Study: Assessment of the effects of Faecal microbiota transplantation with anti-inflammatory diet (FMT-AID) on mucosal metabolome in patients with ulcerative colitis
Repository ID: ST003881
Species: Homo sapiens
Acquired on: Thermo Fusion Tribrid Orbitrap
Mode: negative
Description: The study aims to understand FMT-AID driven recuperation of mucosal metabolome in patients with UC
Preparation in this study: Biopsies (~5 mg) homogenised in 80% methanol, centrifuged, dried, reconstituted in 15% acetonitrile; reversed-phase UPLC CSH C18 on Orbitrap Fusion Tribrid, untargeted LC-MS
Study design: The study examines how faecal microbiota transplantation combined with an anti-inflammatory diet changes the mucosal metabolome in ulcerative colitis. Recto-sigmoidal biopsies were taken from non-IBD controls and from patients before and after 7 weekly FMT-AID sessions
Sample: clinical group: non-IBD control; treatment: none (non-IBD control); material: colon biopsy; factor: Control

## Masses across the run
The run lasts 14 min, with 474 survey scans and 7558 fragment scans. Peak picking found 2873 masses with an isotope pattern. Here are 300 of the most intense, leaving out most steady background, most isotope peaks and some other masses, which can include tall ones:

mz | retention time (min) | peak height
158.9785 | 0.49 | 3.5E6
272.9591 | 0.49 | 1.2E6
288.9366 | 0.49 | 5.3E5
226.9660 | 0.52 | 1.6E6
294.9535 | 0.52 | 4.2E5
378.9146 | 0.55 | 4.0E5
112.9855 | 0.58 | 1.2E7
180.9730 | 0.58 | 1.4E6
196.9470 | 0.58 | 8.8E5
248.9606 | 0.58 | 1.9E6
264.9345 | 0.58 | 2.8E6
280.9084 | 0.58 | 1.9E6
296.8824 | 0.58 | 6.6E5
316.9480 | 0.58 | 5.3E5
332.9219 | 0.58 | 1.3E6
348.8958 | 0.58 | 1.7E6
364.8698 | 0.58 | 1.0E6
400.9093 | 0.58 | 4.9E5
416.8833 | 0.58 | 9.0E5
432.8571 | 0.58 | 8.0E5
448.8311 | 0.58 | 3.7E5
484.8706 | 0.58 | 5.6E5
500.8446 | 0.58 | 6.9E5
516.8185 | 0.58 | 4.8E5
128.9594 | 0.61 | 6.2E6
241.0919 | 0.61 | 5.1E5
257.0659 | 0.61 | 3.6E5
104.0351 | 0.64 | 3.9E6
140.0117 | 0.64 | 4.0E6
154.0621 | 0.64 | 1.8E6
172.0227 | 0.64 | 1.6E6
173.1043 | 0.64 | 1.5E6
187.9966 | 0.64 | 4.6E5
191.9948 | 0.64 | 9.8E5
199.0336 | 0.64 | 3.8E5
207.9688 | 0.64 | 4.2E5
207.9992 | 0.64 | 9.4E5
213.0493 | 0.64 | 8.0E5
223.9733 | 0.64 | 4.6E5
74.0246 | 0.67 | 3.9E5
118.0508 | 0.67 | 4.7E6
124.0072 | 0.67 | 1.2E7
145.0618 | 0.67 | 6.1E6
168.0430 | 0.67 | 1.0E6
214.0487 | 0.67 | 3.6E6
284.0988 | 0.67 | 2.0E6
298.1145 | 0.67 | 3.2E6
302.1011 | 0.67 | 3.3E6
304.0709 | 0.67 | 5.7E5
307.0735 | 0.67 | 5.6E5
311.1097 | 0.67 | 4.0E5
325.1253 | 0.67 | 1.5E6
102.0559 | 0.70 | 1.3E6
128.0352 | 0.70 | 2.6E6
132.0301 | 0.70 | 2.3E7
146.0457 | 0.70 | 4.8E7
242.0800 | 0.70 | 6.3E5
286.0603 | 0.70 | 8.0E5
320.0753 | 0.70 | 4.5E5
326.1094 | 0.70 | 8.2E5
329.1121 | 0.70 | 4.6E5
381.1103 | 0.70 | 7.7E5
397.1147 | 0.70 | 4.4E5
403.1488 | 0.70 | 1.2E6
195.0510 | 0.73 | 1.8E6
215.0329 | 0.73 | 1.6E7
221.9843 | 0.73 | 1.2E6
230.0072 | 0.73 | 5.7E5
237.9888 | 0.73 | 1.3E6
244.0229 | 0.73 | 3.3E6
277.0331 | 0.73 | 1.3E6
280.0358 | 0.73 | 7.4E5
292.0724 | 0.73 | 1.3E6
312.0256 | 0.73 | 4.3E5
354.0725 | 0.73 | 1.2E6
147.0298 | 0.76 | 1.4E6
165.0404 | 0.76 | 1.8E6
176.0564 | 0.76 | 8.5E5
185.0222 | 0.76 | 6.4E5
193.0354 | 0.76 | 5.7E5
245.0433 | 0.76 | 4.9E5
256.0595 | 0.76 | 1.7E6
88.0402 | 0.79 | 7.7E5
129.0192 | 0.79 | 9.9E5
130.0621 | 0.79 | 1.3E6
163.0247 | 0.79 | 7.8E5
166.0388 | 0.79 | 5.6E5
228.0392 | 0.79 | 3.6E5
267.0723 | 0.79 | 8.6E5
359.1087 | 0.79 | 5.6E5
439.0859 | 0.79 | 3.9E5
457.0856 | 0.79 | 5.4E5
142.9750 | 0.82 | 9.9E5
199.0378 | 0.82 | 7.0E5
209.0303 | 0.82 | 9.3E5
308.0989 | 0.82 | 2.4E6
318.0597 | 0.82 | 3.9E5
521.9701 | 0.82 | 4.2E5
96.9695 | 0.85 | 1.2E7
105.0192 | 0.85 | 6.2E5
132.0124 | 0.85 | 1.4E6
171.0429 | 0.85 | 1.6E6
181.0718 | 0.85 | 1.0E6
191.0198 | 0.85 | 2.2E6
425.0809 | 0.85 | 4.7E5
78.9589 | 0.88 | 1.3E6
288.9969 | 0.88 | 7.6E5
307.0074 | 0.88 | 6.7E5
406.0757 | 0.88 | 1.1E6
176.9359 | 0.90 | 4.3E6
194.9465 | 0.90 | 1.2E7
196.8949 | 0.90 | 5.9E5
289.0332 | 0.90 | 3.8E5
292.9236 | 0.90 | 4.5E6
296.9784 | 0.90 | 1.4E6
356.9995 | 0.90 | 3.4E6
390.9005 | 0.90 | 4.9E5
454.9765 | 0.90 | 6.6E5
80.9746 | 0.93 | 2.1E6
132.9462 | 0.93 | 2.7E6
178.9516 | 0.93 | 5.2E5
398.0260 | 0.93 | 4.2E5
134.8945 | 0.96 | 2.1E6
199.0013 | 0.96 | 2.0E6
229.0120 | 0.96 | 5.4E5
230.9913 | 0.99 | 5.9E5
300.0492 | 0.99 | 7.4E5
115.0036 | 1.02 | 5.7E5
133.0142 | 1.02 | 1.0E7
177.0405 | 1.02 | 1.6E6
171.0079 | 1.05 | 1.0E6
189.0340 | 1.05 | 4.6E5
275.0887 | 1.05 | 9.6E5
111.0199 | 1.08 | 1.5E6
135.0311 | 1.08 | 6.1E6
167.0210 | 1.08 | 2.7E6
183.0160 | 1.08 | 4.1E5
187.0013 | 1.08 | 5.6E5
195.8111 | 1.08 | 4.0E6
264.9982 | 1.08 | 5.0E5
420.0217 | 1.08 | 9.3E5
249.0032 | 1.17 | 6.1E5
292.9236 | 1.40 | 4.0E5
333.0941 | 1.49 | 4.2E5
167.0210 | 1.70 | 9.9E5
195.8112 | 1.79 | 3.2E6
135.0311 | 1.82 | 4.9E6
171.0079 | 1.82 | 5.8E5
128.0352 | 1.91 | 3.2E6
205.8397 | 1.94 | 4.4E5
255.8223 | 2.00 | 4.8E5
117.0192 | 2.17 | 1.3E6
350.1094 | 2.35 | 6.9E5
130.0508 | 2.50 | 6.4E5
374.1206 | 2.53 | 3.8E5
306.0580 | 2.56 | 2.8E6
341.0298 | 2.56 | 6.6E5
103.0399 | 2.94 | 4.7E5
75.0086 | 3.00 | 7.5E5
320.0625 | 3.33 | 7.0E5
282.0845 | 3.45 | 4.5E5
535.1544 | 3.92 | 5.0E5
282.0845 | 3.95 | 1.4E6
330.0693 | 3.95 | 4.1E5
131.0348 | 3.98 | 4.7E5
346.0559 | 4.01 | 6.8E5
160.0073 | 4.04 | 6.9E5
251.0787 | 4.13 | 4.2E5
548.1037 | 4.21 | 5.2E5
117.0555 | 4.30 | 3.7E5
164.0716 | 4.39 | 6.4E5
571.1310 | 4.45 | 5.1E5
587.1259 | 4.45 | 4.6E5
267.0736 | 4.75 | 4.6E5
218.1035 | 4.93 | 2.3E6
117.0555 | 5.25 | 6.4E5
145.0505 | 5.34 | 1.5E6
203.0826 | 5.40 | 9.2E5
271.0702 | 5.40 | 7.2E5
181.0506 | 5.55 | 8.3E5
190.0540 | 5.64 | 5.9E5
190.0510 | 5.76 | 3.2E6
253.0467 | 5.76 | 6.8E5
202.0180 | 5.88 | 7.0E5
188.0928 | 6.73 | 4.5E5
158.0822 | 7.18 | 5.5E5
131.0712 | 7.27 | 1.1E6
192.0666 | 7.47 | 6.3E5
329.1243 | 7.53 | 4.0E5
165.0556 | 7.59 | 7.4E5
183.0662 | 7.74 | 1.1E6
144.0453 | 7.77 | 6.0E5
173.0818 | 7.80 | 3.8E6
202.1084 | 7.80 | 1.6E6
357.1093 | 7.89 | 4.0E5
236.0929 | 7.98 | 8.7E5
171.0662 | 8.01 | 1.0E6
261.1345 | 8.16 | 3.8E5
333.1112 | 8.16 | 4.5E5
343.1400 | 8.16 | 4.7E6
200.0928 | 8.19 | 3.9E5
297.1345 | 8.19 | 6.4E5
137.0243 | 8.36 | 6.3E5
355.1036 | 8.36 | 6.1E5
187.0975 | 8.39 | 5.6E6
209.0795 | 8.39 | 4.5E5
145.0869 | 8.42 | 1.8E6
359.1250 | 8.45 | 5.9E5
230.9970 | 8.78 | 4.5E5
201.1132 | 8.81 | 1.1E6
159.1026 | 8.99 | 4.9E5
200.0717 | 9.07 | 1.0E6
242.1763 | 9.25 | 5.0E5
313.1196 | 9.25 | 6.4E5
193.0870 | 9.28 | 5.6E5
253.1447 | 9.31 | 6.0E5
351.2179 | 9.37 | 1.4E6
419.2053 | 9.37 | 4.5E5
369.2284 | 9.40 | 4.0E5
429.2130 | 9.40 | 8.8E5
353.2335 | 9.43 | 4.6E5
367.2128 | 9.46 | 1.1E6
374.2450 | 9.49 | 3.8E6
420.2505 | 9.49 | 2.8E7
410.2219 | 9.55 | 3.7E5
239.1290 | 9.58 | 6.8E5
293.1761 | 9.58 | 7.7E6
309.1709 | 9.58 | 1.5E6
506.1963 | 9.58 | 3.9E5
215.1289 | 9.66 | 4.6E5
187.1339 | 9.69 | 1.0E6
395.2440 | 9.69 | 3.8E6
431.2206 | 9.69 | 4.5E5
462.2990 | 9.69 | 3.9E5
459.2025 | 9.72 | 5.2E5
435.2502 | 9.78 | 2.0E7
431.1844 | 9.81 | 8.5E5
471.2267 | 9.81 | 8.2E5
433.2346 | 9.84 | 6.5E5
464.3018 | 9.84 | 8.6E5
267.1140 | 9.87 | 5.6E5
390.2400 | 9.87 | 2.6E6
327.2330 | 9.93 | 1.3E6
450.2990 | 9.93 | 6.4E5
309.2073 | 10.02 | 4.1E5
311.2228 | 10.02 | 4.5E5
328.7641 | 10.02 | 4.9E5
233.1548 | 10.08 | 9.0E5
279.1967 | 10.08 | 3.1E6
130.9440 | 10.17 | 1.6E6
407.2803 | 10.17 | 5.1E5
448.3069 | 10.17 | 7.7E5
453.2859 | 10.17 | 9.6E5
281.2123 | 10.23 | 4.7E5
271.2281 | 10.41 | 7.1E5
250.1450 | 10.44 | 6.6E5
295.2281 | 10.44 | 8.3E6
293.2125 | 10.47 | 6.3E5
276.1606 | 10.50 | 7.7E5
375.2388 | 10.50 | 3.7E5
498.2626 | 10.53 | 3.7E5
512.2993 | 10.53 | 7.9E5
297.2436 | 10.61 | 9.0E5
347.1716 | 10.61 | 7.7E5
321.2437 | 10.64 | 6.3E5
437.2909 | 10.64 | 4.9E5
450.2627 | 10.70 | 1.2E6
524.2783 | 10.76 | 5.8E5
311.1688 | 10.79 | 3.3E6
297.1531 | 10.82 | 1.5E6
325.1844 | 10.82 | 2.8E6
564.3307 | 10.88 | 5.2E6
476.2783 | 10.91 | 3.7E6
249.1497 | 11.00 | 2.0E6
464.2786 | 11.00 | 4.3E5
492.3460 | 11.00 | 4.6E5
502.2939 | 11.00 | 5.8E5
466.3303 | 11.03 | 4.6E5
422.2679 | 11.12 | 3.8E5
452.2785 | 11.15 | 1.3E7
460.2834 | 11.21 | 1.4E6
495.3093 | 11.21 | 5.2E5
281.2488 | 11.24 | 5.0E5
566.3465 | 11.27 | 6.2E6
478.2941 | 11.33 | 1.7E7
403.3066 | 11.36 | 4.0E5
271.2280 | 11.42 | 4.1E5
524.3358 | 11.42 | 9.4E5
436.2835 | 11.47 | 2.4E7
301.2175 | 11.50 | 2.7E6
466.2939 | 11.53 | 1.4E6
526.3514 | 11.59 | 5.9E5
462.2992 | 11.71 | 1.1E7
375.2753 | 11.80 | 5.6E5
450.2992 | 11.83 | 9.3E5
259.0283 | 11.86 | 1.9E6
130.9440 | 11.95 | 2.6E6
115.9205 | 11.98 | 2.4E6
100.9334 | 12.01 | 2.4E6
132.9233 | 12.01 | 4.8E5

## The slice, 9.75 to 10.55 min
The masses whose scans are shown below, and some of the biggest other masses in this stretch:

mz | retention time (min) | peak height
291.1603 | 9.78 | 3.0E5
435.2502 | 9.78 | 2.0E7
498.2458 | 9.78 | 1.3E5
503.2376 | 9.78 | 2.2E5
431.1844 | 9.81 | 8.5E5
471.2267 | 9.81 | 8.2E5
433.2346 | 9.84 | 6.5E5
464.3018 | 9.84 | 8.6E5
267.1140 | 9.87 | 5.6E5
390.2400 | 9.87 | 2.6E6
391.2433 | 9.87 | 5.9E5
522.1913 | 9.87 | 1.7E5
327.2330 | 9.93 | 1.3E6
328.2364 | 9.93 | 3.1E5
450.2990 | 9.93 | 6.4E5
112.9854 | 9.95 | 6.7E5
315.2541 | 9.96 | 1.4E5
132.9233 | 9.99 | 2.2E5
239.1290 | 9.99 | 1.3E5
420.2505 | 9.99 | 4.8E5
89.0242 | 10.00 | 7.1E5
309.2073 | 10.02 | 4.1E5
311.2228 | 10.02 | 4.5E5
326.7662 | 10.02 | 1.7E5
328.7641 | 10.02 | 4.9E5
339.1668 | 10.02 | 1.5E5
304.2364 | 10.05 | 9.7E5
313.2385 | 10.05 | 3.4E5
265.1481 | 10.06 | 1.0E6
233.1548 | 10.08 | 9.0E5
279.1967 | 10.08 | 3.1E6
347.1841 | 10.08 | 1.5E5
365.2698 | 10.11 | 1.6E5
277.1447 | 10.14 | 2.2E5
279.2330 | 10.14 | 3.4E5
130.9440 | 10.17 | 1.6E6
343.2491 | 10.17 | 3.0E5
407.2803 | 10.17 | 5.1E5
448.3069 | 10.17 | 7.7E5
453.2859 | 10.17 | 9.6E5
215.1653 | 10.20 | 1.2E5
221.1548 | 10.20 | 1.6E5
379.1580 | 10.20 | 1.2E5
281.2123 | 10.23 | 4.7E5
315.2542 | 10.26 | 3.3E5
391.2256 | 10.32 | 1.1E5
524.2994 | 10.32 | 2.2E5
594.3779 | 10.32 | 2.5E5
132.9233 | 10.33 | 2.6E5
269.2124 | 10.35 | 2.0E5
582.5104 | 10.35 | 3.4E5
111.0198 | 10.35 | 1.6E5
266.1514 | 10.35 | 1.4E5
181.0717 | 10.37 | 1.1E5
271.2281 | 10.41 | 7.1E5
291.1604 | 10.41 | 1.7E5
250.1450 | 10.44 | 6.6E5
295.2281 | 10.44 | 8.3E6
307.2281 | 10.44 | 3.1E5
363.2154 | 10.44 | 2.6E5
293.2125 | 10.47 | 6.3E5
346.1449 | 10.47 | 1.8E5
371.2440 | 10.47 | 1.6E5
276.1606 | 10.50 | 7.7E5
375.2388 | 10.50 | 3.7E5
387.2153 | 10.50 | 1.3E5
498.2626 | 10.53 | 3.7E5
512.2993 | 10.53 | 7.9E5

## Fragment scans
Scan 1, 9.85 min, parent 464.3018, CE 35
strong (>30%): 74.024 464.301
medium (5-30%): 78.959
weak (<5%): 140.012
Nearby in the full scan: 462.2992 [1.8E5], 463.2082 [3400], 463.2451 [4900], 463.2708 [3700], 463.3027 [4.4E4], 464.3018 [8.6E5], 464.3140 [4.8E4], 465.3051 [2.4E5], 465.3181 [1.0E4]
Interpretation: [M-H]- of C26H43NO6: glycocholic acid, CC(CCC(=O)NCC(=O)O)C1CCC2C3C(O)CC4CC(O)CCC4(C)C3CC(O)C12C, or an isomer much like it. (p = 0.95). Likely class: Steroids and steroid derivatives.
Annotated peaks:
- m/z 74.024 C2H4NO2-
- m/z 464.301 precursor
Possible structures for C26H43NO6 [M-H]- (probability):
- 28% glycocholic acid, CC(CCC(=O)NCC(=O)O)C1CCC2C3C(O)CC4CC(O)CCC4(C)C3CC(O)C12C
- 9% glycohyocholic acid, CC(CCC(=O)NCC(=O)O)C1CCC2C3C(O)C(O)C4CC(O)CCC4(C)C3CCC12C
- 7% CC(CCC(=O)NCC(=O)O)C1CCC2C3CC(O)C4CC(O)CCC4(C)C3CC(O)C12C
- 6% CC(CCC(=O)NCC(=O)O)C1CCC2C3(O)CCC4CC(O)CCC4(C)C3CC(O)C12C
- 5% CC(CCC(=O)NCC(=O)O)C1CCC2C3CC(O)C4(O)CC(O)CCC4(C)C3CCC12C
- 45% something else

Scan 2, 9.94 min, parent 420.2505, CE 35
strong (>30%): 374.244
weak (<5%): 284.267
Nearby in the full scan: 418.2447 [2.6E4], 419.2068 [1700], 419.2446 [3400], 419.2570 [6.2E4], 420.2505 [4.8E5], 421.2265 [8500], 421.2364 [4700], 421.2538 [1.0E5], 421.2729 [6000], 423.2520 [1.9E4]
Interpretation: Ion formula probably C22H34N3O5-. (p = 0.56).
Annotated peaks:
- m/z 374.244 C21H32N3O3- (loss of CH2O2)

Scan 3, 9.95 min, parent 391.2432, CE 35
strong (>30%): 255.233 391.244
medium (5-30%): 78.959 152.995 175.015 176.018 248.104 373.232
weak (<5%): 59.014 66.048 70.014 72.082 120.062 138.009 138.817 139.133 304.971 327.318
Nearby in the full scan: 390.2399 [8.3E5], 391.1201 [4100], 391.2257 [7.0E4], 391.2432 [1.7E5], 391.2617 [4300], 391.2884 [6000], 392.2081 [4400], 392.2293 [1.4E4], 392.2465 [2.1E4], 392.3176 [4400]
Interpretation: Ion formula probably C21H32N3O4-. The selected precursor is its M+1 isotope peak.

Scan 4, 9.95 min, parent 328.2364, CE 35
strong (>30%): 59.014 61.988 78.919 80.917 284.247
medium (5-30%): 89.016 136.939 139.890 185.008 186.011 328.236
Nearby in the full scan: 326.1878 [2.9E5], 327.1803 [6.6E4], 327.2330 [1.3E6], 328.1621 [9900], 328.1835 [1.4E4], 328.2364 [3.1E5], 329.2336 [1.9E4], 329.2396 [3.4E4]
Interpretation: The ion is C22H31O2-. The selected precursor is its M+1 isotope peak.

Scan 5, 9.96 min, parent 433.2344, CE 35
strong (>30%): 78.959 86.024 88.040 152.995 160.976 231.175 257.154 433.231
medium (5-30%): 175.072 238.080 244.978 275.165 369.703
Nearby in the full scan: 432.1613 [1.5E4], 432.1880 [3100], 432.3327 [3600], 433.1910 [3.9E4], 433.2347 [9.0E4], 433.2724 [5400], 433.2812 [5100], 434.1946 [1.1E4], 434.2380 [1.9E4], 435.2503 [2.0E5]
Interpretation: Ion formula probably C23H33N2O6-.

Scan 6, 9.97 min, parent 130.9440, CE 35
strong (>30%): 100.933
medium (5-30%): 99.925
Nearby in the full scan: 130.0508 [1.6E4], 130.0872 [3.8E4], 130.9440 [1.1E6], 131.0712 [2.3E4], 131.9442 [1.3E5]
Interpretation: Reads as inorganic or metal-containing ion. (p = 0.80)

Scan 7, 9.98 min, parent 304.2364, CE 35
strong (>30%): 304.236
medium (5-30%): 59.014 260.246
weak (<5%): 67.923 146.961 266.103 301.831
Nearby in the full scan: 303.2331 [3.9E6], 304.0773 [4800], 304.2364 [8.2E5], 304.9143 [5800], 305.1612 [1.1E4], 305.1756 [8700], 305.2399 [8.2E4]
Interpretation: The ion is C20H31O2-. The selected precursor is its M+1 isotope peak.

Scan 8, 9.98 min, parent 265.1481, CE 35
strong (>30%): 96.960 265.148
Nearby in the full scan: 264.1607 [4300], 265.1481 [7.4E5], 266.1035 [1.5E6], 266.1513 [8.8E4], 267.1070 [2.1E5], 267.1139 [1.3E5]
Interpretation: Likely Dodecyl sulfate, CCCCCCCCCCCCOS(=O)(=O)O or a close isomer (C12H26O4S, [M-H]-). (p = 0.80). Likely class: Organic sulfuric acids and derivatives.
Annotated peaks:
- m/z 96.960 HO4S-
- m/z 265.148 precursor

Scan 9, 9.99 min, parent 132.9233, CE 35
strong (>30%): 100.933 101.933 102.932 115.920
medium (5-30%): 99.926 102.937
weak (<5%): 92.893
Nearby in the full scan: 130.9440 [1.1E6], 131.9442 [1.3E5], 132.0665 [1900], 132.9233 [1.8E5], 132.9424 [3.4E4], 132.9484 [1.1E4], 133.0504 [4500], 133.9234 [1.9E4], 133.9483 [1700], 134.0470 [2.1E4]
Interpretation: Reads as inorganic or metal-containing ion. (p = 0.80)

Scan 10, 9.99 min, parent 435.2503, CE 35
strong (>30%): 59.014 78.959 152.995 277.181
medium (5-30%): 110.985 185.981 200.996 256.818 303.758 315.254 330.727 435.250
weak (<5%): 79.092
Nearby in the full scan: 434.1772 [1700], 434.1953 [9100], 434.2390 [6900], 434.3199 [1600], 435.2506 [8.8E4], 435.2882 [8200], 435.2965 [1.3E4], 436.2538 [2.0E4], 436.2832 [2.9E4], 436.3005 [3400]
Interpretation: The ion is C23H35N2O6-. This scan alone may not settle the call.

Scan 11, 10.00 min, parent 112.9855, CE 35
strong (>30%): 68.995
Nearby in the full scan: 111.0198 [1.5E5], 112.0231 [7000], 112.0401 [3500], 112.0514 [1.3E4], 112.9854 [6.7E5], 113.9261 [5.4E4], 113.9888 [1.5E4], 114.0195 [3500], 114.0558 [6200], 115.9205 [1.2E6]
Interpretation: Likely Trifluoroacetic acid, O=C(O)C(F)(F)F (C2HF3O2, [M-H]-). (p = 0.81).
Annotated peaks:
- m/z 68.995 CF3- (loss of CO2)
Possible structures for C2HF3O2 [M-H]- (probability):
- 81% Trifluoroacetic acid, O=C(O)C(F)(F)F
- 19% something else

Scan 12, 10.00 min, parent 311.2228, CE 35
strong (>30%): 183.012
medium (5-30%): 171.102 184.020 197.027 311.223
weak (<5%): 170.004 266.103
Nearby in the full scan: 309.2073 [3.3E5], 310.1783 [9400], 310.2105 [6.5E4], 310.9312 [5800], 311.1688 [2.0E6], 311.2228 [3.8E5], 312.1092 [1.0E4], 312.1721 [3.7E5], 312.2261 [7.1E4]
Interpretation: The ion is C18H31O4-. The spectrum may be mixed.

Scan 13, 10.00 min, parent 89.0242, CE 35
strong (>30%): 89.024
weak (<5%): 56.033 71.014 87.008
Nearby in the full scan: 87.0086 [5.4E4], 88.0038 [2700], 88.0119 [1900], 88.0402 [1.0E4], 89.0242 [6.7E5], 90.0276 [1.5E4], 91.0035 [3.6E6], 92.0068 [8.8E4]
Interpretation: Ion formula probably C3H5O3-.

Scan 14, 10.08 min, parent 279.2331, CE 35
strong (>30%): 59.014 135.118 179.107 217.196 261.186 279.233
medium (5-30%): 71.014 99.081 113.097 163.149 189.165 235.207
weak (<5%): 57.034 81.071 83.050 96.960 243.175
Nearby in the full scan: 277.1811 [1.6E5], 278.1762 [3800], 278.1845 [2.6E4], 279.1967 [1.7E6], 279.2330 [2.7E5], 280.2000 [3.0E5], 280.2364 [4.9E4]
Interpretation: C18H31O2-; most likely C18H32O2 as [M-H]-. No structure assigned. (p = 0.97). Likely class: Fatty Acyls.
Annotated peaks:
- m/z 59.014 C2H3O2-
- m/z 71.014 C3H3O2-
- m/z 83.050 C5H7O-
- m/z 99.081 C6H11O-
- m/z 113.097 C7H13O-
- m/z 135.118 C10H15-
- m/z 163.149 C12H19-
- m/z 179.107 C11H15O2-
- m/z 189.165 C14H21- (loss of C4H10O2)
- m/z 217.196 C16H25- (loss of C2H6O2)
- m/z 235.207 C16H27O- (loss of C2H4O)
- m/z 279.233 precursor

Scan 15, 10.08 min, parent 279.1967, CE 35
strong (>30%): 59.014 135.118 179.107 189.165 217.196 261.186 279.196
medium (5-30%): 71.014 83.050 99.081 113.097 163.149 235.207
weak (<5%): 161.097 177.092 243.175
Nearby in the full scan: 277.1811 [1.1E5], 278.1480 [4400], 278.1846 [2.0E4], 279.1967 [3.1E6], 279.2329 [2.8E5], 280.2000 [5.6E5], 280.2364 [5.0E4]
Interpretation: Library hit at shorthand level: FA 17:3;O | C17H28O3 | [M-H]-. (fatty acid).
Annotated peaks:
- m/z 59.014 C2H3O2-
- m/z 113.097 C7H13O-
- m/z 135.118 C10H15-
- m/z 163.149 C12H19-
- m/z 179.107 C11H15O2-
- m/z 189.165 C14H21- (loss of C3H6O3)
- m/z 217.196 C16H25- (loss of CH2O3)
- m/z 235.207 C16H27O- (loss of CO2)
- m/z 261.186 C17H25O2- (loss of H2O)
- m/z 279.196 precursor

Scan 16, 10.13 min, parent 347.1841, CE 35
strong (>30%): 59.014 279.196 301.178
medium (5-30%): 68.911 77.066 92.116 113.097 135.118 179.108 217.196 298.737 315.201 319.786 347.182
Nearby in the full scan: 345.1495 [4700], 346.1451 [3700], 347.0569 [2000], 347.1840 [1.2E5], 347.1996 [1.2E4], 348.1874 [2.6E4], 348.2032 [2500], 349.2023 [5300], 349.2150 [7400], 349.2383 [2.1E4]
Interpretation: Appears at about the same time as scan 15, and the two masses fit one molecule, C17H28O3, as [M-H]- there and [M-H+HCOONa]- here. So this ion is probably C18H28NaO5-.
Annotated peaks:
- m/z 59.014 C2H3O2-
- m/z 113.097 C7H13O-
- m/z 135.118 C10H15-
- m/z 179.108 C11H15O2-
- m/z 217.196 C16H25-
- m/z 279.196 C17H27O3- (loss of CHNaO2)
- m/z 301.178 C17H26NaO3- (loss of CH2O2)
- m/z 347.182 precursor

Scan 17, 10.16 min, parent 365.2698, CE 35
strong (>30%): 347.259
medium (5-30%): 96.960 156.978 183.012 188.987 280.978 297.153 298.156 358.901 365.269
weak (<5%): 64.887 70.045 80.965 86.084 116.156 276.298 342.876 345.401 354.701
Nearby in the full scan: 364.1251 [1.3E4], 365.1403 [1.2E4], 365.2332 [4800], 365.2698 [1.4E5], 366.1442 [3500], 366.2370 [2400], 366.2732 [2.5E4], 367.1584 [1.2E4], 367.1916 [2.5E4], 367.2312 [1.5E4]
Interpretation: Mass differences fit H2O to 347.259. Tentative formulas, best first: C22H37O4-, score 0.91. Top candidate: [M-H]- of C22H38O4.

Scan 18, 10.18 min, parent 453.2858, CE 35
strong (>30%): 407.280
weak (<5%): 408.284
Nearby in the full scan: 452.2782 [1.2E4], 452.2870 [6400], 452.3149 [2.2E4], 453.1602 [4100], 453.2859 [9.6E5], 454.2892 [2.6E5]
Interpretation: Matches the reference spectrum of cholic acid. Formula C24H40O5, ion [M+HCOO]-, structure CC(CCC(=O)O)C1CCC2C3C(O)CC4CC(O)CCC4(C)C3CC(O)C12C. Class: Lipids and lipid-like molecules / Steroids and steroid derivatives.
Annotated peaks:
- m/z 407.280 C24H39O5- (loss of CH2O2)

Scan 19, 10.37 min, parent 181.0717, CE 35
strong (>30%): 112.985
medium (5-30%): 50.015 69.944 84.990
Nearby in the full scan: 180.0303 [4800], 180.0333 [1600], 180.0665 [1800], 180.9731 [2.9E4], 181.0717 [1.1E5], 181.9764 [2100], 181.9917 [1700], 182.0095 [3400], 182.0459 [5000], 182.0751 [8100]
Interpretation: Ion formula probably C6H13O6-. Some main peaks are unassigned, so the spectrum may be mixed.

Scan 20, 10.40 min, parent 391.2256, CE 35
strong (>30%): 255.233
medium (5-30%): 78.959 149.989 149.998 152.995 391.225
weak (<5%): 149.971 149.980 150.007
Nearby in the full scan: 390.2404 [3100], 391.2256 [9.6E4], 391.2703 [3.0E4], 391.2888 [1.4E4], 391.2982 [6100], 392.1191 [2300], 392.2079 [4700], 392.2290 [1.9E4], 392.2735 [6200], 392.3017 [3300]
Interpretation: C19H36O6P-; most likely C19H37O6P as [M-H]-. No structure assigned. (p = 0.71). Likely class: Glycerophospholipids. This scan alone may not settle the call.
Annotated peaks:
- m/z 78.959 O3P-
- m/z 152.995 C3H6O5P-
- m/z 255.233 C16H31O2-
- m/z 391.225 precursor
Possible structures for C19H37O6P [M-H]- (probability):
- 24% CPA(16:0/0:0), CCCCCCCCCCCCCCCC(=O)OCC1COP(=O)(O)O1
- 76% something else

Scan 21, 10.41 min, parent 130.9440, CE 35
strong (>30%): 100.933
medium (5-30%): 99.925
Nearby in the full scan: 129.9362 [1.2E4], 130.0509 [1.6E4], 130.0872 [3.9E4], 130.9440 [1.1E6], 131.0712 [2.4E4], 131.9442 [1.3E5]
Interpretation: Reads as inorganic or metal-containing ion. (p = 0.80)

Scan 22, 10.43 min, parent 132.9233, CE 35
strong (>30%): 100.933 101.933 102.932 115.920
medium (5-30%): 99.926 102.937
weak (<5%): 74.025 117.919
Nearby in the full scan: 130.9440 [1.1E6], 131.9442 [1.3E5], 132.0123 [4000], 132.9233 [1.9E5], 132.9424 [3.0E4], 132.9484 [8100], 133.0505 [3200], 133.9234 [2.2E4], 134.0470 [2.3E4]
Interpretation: Reads as inorganic or metal-containing ion. (p = 0.80)

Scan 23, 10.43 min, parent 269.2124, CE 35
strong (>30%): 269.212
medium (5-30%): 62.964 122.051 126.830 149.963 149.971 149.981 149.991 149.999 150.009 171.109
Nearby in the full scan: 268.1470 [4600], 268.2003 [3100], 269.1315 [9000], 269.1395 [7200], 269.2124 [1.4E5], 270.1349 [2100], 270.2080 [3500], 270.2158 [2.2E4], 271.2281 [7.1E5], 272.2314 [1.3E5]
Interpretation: Ion formula probably C16H29O3-. This scan alone may not settle the call. Some main peaks are unassigned, so the spectrum may be mixed.

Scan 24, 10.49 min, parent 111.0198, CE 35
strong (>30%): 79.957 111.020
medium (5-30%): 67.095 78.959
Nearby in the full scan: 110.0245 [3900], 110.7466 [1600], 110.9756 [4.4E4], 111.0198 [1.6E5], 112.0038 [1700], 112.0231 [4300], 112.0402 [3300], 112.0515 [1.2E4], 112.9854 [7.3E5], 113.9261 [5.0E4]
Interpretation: Reads as inorganic or metal-containing ion. This scan alone may not settle the call. (p = 0.78)

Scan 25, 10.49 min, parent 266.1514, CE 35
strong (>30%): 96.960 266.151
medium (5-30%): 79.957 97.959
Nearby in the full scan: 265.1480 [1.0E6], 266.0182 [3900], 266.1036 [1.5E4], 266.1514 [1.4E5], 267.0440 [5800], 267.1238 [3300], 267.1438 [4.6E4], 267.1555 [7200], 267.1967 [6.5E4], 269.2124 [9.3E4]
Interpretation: Likely Dodecyl sulfate, CCCCCCCCCCCCOS(=O)(=O)O or a close isomer (C12H26O4S, [M-H]-). (p = 0.74) Likely class: Organic sulfuric acids and derivatives. The selected precursor is its M+1 isotope peak.

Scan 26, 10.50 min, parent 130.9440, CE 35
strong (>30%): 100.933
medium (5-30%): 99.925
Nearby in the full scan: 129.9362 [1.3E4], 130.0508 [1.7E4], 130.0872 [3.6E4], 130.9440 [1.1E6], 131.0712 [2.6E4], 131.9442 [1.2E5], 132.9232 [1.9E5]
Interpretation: Reads as inorganic or metal-containing ion. (p = 0.80)

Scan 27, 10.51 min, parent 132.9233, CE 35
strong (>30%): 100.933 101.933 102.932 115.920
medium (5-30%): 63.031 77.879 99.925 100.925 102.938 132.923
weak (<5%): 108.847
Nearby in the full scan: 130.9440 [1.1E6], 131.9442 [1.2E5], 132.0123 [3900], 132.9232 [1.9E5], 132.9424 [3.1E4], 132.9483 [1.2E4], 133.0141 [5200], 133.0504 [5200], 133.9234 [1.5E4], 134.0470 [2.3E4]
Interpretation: Reads as inorganic or metal-containing ion. (p = 0.80)

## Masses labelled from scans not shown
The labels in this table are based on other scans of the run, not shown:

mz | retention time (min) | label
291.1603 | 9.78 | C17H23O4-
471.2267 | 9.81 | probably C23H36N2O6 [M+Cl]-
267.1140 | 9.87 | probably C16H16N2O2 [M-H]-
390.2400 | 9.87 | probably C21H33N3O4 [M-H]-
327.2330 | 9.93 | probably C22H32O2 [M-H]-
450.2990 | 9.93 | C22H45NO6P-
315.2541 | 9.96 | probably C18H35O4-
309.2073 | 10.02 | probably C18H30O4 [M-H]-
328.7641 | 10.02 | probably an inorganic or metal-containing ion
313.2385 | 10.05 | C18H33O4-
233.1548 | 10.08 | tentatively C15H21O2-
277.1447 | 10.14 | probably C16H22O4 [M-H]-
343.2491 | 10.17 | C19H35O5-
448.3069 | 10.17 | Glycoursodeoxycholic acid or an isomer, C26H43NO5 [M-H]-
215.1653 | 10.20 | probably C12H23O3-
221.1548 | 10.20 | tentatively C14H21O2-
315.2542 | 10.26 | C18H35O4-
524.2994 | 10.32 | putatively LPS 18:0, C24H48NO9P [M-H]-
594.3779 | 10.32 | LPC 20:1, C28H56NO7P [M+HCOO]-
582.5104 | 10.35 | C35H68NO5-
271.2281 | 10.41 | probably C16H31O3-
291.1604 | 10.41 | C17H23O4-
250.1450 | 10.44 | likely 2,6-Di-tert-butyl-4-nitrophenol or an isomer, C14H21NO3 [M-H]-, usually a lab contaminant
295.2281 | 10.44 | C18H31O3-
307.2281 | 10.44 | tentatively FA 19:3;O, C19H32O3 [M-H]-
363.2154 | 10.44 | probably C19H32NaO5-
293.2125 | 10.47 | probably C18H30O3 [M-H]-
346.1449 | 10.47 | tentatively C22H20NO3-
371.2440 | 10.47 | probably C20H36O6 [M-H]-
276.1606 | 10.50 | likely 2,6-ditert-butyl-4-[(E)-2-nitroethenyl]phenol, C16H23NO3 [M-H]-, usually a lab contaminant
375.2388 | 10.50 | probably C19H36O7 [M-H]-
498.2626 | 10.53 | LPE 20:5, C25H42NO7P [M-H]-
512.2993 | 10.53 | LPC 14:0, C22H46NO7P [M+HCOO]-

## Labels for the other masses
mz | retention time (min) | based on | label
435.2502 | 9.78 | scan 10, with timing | probably [M-H]- of the molecule that gives 471.2267 (C23H36N2O6)
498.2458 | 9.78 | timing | probably [M+NO3]- of the molecule that gives 471.2267 (C23H36N2O6)
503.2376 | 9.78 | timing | probably [M-H+HCOONa]- of the molecule that gives 471.2267 (C23H36N2O6)
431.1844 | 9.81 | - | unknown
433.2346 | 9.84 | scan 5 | tentatively C23H33N2O6-
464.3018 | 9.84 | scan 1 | glycocholic acid or an isomer, C26H43NO6 [M-H]-
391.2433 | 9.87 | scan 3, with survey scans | probably an isotope peak of 390.2400
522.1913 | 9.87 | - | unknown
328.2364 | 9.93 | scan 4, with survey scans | probably an isotope peak of 327.2330
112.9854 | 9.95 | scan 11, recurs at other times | likely Trifluoroacetic acid, C2HF3O2 [M-H]-, usually a lab contaminant (perhaps background, or a peak's tail)
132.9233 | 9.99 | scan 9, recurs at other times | probably an inorganic or metal-containing ion (perhaps background, or a peak's tail)
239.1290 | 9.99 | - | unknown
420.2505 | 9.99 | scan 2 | tentatively C22H34N3O5-
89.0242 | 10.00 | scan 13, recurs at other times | tentatively C3H5O3- (perhaps background, or a peak's tail)
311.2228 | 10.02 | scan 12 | probably C18H31O4- (the spectrum may be mixed)
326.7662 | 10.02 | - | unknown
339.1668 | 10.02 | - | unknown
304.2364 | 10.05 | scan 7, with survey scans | probably an isotope peak of 303.2331
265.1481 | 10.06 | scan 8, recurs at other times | likely Dodecyl sulfate or an isomer, C12H26O4S [M-H]-, usually a lab contaminant (perhaps background, or a peak's tail)
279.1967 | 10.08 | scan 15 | putatively FA 17:3;O, C17H28O3 [M-H]-
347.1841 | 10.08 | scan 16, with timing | probably [M-H+HCOONa]- of the molecule that gives 279.1967 (putatively FA 17:3;O)
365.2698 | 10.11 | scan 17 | unknown
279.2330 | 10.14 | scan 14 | probably C18H32O2 [M-H]-
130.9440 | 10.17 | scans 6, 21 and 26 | probably an inorganic or metal-containing ion
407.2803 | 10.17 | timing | probably [M-H]- of the molecule that gives 453.2859 (putatively cholic acid)
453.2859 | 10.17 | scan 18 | putatively cholic acid, C24H40O5 [M+HCOO]-
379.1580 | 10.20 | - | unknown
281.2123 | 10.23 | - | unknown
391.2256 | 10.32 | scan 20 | probably C19H37O6P [M-H]-
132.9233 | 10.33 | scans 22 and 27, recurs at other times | probably an inorganic or metal-containing ion (perhaps background, or a peak's tail)
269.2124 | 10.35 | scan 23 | tentatively C16H29O3- (the spectrum may be mixed)
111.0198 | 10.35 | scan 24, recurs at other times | probably an inorganic or metal-containing ion (perhaps background, or a peak's tail)
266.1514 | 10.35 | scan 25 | perhaps an isotope peak of C12H25O4S-
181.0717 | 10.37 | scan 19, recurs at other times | tentatively C6H13O6- (the spectrum may be mixed) (perhaps background, or a peak's tail)
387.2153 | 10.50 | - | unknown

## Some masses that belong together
- At 9.81 min, 4 masses probably come from one molecule, C23H36N2O6: 471.2267 [M+Cl]-, 435.2502 [M-H]-, 498.2458 [M+NO3]- and 503.2376 [M-H+HCOONa]-.
- At 10.08 min, 2 masses probably come from one molecule, putatively FA 17:3;O (C17H28O3): 279.1967 [M-H]- and 347.1841 [M-H+HCOONa]-.
- At 10.17 min, 2 masses probably come from one molecule, putatively cholic acid (C24H40O5): 453.2859 [M+HCOO]- and 407.2803 [M-H]-.